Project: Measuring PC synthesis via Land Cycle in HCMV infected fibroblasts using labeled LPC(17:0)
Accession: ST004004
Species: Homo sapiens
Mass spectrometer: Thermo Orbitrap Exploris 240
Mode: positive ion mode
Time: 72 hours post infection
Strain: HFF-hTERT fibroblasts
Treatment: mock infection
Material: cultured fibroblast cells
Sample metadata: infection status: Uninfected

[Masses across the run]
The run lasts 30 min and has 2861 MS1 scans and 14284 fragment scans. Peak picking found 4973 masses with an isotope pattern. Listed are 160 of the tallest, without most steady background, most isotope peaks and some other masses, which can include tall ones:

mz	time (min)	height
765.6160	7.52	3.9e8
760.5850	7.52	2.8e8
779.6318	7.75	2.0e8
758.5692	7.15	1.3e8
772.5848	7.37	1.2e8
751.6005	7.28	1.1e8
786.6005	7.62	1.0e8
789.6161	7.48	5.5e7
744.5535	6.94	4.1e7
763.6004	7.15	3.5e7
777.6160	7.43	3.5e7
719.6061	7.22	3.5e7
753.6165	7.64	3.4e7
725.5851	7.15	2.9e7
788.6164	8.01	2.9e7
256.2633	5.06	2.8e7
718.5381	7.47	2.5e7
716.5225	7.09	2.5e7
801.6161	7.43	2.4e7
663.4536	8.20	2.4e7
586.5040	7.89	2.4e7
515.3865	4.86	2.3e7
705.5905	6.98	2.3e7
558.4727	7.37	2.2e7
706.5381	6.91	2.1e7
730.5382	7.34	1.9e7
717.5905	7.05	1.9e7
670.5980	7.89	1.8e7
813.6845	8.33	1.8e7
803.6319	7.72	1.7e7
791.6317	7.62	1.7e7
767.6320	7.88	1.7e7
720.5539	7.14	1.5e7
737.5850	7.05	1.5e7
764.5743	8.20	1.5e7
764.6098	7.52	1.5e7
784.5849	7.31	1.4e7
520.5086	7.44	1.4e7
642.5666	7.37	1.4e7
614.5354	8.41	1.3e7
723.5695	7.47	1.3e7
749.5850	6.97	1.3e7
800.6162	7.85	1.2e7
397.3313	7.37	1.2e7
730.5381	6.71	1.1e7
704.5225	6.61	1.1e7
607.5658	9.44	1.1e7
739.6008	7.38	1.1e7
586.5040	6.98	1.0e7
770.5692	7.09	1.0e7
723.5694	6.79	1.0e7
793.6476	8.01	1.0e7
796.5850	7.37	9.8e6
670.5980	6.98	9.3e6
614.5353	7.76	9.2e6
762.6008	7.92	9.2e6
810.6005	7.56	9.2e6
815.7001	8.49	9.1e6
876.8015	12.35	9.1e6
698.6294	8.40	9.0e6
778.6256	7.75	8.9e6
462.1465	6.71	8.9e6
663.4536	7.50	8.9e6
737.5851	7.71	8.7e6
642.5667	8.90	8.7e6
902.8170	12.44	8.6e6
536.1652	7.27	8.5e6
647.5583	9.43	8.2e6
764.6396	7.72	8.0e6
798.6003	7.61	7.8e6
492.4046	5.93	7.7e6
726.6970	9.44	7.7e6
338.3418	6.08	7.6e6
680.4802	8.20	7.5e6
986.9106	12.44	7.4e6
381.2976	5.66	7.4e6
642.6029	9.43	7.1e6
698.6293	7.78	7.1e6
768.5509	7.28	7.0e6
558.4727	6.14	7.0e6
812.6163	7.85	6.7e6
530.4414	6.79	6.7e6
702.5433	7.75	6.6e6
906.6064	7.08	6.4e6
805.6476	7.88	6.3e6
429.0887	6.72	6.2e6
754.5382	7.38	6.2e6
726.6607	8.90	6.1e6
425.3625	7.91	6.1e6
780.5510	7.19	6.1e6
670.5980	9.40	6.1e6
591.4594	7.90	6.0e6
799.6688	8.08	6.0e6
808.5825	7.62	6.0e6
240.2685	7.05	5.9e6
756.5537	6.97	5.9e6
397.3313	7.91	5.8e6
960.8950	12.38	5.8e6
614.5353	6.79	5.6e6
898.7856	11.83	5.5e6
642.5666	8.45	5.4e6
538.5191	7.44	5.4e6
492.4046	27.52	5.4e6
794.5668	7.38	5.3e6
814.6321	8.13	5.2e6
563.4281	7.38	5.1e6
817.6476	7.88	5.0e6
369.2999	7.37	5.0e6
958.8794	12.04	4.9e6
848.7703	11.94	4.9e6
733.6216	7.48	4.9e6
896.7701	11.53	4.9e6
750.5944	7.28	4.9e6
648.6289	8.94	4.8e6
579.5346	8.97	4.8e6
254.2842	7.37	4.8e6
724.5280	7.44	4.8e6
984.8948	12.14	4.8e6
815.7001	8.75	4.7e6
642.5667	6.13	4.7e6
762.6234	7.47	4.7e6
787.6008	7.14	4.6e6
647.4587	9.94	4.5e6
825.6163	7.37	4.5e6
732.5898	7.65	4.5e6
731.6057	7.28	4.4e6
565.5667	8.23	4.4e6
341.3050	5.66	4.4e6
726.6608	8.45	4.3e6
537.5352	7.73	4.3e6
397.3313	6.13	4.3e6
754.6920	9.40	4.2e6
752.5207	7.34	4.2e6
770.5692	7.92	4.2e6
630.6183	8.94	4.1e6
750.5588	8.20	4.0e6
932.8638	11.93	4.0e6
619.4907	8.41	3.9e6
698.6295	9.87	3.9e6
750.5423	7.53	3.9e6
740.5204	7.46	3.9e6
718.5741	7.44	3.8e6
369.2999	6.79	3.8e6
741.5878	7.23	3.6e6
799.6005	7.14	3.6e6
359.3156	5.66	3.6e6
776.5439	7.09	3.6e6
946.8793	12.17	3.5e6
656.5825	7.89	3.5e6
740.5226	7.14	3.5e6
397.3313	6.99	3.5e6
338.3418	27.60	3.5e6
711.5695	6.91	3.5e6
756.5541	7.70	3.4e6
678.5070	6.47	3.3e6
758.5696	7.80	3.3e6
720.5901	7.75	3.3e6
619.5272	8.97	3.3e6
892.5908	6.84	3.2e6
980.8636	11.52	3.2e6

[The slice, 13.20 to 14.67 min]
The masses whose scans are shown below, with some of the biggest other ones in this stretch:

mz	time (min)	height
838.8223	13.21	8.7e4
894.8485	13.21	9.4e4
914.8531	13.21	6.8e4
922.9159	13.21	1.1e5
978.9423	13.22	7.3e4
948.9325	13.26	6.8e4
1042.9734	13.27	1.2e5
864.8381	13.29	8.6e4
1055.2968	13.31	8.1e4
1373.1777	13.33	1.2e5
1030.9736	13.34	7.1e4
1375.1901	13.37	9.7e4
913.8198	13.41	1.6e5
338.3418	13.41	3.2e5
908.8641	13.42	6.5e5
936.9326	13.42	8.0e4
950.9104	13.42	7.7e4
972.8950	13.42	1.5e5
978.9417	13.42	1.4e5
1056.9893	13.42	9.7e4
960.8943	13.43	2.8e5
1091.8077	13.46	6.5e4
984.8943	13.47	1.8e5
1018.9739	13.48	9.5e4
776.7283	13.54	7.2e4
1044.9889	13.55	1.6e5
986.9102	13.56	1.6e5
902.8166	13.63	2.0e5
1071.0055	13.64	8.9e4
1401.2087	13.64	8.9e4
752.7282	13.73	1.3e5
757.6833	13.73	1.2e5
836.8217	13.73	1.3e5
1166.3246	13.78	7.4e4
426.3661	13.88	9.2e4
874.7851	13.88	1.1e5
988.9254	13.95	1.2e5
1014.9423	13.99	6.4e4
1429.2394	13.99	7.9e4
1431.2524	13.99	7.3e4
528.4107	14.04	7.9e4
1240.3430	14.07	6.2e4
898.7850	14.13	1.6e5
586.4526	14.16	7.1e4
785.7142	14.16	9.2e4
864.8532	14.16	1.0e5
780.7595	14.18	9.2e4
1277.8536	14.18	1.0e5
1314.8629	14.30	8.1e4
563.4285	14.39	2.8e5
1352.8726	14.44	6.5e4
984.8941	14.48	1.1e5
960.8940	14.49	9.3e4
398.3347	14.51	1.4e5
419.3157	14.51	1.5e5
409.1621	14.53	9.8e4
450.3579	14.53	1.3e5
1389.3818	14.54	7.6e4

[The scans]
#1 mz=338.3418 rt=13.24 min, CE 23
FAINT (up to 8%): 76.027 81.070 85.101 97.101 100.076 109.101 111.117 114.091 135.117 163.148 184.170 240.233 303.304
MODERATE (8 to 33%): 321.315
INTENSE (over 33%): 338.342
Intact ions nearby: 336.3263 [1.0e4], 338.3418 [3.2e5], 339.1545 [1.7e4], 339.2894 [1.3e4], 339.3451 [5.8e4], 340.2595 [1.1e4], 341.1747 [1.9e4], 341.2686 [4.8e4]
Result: Ion C22H44NO+, likely [M+H]+ of C22H43NO; structure open. Likely class: Fatty Acyls.
Annotated peaks: 81.070 C6H9+; 85.101 C6H13+; 97.101 C7H13+; 100.076 C5H10NO+; 109.101 C8H13+; 111.117 C8H15+; 114.091 C6H12NO+; 135.117 C10H15+; 163.148 C12H19+; 184.170 C11H22NO+; 240.233 C15H30NO+ (C7H14 lost); 303.304 C22H39+ (H2O + NH3 lost); 321.315 C22H41O+ (NH3 lost); 338.342 C22H44NO+ (precursor)

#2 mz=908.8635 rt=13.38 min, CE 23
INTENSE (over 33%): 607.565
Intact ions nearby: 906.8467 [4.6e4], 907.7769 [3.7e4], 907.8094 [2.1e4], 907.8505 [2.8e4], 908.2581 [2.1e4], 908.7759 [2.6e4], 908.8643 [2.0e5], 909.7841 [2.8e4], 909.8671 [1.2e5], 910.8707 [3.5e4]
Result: triacylglycerol; TG 54:0; C57H110O6; [M+NH4]+.
Annotated peaks: 607.565 C39H75O4+

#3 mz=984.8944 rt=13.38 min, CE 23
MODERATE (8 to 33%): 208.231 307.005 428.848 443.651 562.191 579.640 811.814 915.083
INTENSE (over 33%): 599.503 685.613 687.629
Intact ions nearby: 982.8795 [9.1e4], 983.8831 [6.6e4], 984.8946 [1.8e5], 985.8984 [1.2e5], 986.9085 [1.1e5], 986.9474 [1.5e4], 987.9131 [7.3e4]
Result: Level 3: TG 60:4 | C63H114O6 | [M+NH4]+. Sum composition; the individual chains are not resolved.
Annotated peaks: 599.503 C39H67O4+; 685.613 C45H81O4+; 687.629 C45H83O4+; 811.814 C55H105NO2+•

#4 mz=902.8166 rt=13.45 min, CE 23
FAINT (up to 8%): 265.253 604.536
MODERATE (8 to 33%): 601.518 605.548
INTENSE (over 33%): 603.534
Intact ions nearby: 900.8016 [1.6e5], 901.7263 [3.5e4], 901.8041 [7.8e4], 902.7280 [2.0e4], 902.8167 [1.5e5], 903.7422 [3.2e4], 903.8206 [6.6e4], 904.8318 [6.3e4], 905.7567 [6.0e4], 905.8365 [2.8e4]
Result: Level 3: TG 54:3 | C57H104O6 | [M+NH4]+.
Annotated peaks: 265.253 C18H33O+; 601.518 C39H69O4+; 603.534 C39H71O4+

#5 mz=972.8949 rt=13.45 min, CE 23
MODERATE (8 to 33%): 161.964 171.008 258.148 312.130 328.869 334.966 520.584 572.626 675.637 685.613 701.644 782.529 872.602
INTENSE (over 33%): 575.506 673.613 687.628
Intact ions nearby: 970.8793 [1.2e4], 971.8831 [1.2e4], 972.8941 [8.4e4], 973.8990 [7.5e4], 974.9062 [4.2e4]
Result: Ion formula C62H118NO6+; adduct and structure open. Likely class: Glycerolipids.
Annotated peaks: 258.148 C16H20NO2+; 673.613 C44H81O4+; 685.613 C45H81O4+; 687.628 C45H83O4+; 701.644 C46H85O4+

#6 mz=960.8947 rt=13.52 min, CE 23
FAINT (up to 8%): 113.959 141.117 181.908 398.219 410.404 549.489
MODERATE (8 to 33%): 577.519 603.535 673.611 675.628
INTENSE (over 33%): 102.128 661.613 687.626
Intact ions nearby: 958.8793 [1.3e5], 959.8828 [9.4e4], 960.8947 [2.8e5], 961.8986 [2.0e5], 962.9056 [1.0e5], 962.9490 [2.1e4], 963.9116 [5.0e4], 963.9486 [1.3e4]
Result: Ion formula C61H118NO6+; adduct and structure open. Likely class: Glycerolipids.
Annotated peaks: 549.489 C35H65O4+; 577.519 C37H69O4+; 603.535 C39H71O4+; 661.613 C43H81O4+; 673.611 C44H81O4+; 675.628 C44H83O4+

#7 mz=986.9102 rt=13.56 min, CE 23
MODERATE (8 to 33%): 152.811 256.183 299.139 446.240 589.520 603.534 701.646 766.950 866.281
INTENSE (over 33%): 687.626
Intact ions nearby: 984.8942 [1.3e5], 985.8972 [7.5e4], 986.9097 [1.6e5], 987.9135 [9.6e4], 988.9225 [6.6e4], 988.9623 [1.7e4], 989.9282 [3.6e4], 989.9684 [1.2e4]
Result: [M+NH4]+ of TG 60:3, C63H116O6 (rule-based lipid annotation). Only the total of carbons and double bonds is known.
Annotated peaks: 589.520 C38H69O4+; 603.534 C39H71O4+; 701.646 C46H85O4+

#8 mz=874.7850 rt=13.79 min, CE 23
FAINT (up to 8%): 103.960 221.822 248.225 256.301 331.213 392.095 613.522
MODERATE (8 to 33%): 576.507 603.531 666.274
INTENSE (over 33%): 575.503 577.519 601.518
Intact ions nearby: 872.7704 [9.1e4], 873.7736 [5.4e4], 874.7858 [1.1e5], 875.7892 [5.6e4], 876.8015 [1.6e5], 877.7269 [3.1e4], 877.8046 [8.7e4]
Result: [M+NH4]+ of TG 52:3, C55H100O6 (rule-based lipid annotation).
Annotated peaks: 256.301 C17H38N+; 575.503 C37H67O4+; 577.519 C37H69O4+; 601.518 C39H69O4+

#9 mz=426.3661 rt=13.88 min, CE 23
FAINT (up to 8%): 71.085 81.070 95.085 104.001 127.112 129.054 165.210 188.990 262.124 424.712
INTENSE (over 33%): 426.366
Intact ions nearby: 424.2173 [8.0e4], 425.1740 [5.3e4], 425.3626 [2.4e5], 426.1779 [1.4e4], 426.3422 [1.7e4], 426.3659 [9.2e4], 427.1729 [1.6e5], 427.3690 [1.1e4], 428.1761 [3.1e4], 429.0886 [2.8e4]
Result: Ion formula C26H49O4+; adduct and structure open. The selected precursor is its M+1 isotope peak.

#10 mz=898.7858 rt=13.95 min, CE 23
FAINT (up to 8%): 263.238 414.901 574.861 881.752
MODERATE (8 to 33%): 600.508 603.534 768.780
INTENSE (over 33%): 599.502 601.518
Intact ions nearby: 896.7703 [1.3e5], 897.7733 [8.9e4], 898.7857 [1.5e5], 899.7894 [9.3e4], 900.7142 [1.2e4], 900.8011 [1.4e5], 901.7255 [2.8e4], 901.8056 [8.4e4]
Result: triacylglycerol; TG 54:5; C57H100O6; [M+NH4]+. Only the total of carbons and double bonds is known.
Annotated peaks: 599.502 C39H67O4+; 601.518 C39H69O4+; 603.534 C39H71O4+

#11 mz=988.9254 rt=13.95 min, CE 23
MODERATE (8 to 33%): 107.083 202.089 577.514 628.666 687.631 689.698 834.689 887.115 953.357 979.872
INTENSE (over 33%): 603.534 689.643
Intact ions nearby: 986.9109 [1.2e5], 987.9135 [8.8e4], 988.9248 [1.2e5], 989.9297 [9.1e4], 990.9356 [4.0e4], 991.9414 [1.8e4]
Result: triacylglycerol; TG 60:2; C63H118O6; [M+NH4]+. Sum composition; the individual chains are not resolved.
Annotated peaks: 603.534 C39H71O4+; 689.643 C45H85O4+

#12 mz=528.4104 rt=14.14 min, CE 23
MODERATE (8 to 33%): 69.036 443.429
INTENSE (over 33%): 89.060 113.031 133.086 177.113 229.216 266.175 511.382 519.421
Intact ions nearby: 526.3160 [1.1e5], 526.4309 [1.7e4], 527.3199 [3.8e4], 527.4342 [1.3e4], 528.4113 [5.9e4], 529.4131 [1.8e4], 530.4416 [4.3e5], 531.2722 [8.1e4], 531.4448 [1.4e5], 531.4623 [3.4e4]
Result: Ion formula C26H58NO9+; adduct and structure open. Likely class: Organooxygen compounds.
Annotated peaks: 89.060 C4H9O2+; 133.086 C6H13O3+; 177.113 C8H17O4+; 229.216 C14H29O2+; 266.175 C15H24NO3+; 511.382 C26H55O9+ (NH3 lost)

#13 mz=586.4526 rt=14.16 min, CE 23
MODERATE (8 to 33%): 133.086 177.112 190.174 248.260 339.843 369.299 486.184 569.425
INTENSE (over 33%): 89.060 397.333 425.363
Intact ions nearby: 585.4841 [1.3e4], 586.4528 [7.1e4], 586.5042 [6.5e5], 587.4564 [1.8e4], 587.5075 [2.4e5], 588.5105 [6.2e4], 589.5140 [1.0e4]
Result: Tentatively CCCCCCCCCCCOCCOCCOCCOCCOCCOCCOCCOCCOCCO or a related isomer (C29H60O10, [M+NH4]+). The spectrum may be mixed.
Annotated peaks: 89.060 C4H9O2+; 133.086 C6H13O3+; 177.112 C8H17O4+; 425.363 C26H49O4+; 569.425 C29H61O10+ (NH3 lost)
Chance of each structure for C29H60O10 [M+NH4]+: 0.30 CCCCCCCCCCCOCCOCCOCCOCCOCCOCCOCCOCCOCCO; 0.70 not listed

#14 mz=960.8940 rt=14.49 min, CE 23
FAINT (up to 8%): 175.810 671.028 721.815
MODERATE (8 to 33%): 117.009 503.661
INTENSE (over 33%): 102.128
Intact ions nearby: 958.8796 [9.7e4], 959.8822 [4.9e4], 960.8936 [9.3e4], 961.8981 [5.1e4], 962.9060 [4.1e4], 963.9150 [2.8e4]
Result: Ion formula probably C61H118NO6+. Likely class: Glycerolipids. This scan alone may not settle the call.

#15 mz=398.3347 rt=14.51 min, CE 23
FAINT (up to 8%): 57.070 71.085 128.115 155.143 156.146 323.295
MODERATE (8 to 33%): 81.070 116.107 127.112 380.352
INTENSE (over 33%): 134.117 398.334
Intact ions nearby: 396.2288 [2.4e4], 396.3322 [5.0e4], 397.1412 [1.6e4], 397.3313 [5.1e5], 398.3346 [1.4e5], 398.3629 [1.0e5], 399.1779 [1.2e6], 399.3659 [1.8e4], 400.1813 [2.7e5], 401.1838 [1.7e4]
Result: Ion formula C24H45O4+; adduct and structure open. The selected precursor is its M+1 isotope peak.

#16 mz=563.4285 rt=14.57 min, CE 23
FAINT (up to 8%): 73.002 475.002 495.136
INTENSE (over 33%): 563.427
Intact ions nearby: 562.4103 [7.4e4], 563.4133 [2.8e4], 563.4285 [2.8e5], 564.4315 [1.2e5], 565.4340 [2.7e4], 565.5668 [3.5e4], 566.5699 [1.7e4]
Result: Ion formula probably C32H60NaO6+. This scan alone may not settle the call.

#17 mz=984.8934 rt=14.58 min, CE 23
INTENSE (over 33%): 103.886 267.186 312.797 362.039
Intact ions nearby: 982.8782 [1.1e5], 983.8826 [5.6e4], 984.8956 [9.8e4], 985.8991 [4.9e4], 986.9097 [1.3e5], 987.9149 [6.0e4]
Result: Ion formula probably C63H118NO6+. This scan alone may not settle the call. Much of the strong signal is not assigned to this ion.

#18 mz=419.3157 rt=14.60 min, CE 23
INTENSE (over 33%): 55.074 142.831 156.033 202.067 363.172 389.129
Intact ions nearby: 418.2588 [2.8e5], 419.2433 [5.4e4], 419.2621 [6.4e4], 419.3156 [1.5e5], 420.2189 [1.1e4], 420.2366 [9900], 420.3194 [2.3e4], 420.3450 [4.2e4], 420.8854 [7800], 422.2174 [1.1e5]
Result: Ion formula probably C26H43O4+. This scan alone may not settle the call. Much of the strong signal is not assigned to this ion.

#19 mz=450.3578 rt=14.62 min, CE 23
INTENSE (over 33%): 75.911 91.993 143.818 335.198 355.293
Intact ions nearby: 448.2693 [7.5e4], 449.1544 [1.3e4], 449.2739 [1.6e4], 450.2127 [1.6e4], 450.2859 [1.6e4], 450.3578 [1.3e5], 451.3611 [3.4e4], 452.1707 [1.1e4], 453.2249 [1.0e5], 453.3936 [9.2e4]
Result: Ion formula probably C27H48NO4+. This scan alone may not settle the call. Much of the strong signal is not assigned to this ion.

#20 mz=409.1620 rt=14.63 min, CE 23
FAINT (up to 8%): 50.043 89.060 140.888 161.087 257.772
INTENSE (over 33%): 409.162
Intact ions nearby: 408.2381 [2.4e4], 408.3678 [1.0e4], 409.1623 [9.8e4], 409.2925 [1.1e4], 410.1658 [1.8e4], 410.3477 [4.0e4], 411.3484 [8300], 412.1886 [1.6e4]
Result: Ion formula probably C22H26NaO6+. This ion alone may not settle the call.

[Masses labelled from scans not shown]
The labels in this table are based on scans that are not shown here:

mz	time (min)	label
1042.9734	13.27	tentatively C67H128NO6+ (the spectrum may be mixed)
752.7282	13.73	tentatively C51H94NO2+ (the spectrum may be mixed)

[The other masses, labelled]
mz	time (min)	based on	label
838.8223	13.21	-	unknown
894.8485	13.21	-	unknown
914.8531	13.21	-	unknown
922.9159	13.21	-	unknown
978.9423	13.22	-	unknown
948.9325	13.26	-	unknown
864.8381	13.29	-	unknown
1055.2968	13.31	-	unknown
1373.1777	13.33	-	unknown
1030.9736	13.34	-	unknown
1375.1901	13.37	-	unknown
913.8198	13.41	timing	probably [M+Na]+ of the molecule that gives 908.8641 (TG 54:0)
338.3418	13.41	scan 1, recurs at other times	probably C22H43NO [M+H]+ (perhaps background, or a peak's tail)
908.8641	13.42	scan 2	TG 54:0, C57H110O6 [M+NH4]+
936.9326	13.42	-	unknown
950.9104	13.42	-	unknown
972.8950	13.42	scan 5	C62H118NO6+
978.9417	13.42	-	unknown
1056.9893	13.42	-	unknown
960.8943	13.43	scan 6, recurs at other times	C61H118NO6+ (perhaps background, or a peak's tail)
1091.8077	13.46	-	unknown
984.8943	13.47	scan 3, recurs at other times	TG 60:4, C63H114O6 [M+NH4]+ (perhaps background, or a peak's tail)
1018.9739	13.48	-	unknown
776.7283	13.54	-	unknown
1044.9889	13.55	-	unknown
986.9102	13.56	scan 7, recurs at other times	TG 60:3, C63H116O6 [M+NH4]+ (perhaps background, or a peak's tail)
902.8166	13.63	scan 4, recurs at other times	TG 54:3, C57H104O6 [M+NH4]+ (perhaps background, or a peak's tail)
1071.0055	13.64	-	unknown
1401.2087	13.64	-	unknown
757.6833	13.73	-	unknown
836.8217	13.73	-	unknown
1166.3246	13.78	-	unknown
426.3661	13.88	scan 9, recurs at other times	perhaps an isotope peak of C26H49O4+ (perhaps background, or a peak's tail)
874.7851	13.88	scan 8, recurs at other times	TG 52:3, C55H100O6 [M+NH4]+ (perhaps background, or a peak's tail)
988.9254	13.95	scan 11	TG 60:2, C63H118O6 [M+NH4]+
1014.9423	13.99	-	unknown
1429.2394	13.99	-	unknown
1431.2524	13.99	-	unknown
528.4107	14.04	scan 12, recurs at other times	C26H58NO9+ (perhaps background, or a peak's tail)
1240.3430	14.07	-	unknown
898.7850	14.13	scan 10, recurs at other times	TG 54:5, C57H100O6 [M+NH4]+ (perhaps background, or a peak's tail)
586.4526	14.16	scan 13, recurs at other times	tentatively CCCCCCCCCCCOCCOCCOCCOCCOCCOCCOCCOCCOCCO or an isomer, C29H60O10 [M+NH4]+ (the spectrum may be mixed), usually a lab contaminant (perhaps background, or a peak's tail)
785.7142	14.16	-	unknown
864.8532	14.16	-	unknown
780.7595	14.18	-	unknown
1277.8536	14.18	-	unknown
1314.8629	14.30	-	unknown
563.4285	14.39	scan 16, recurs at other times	tentatively C32H60NaO6+ (perhaps background, or a peak's tail)
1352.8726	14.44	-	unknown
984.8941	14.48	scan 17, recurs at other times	tentatively C63H118NO6+ (the spectrum may be mixed) (perhaps background, or a peak's tail)
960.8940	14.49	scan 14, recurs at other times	tentatively C61H118NO6+ (perhaps background, or a peak's tail)
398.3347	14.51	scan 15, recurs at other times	perhaps an isotope peak of C24H45O4+ (perhaps background, or a peak's tail)
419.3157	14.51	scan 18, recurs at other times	tentatively C26H43O4+ (the spectrum may be mixed) (perhaps background, or a peak's tail)
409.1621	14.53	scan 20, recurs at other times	tentatively C22H26NaO6+ (perhaps background, or a peak's tail)
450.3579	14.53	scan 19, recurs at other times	tentatively C27H48NO4+ (the spectrum may be mixed) (perhaps background, or a peak's tail)
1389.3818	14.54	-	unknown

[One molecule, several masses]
- At 13.42 min, 2 masses probably come from one molecule, TG 54:0 (C57H110O6): 908.8641 [M+NH4]+ and 913.8198 [M+Na]+.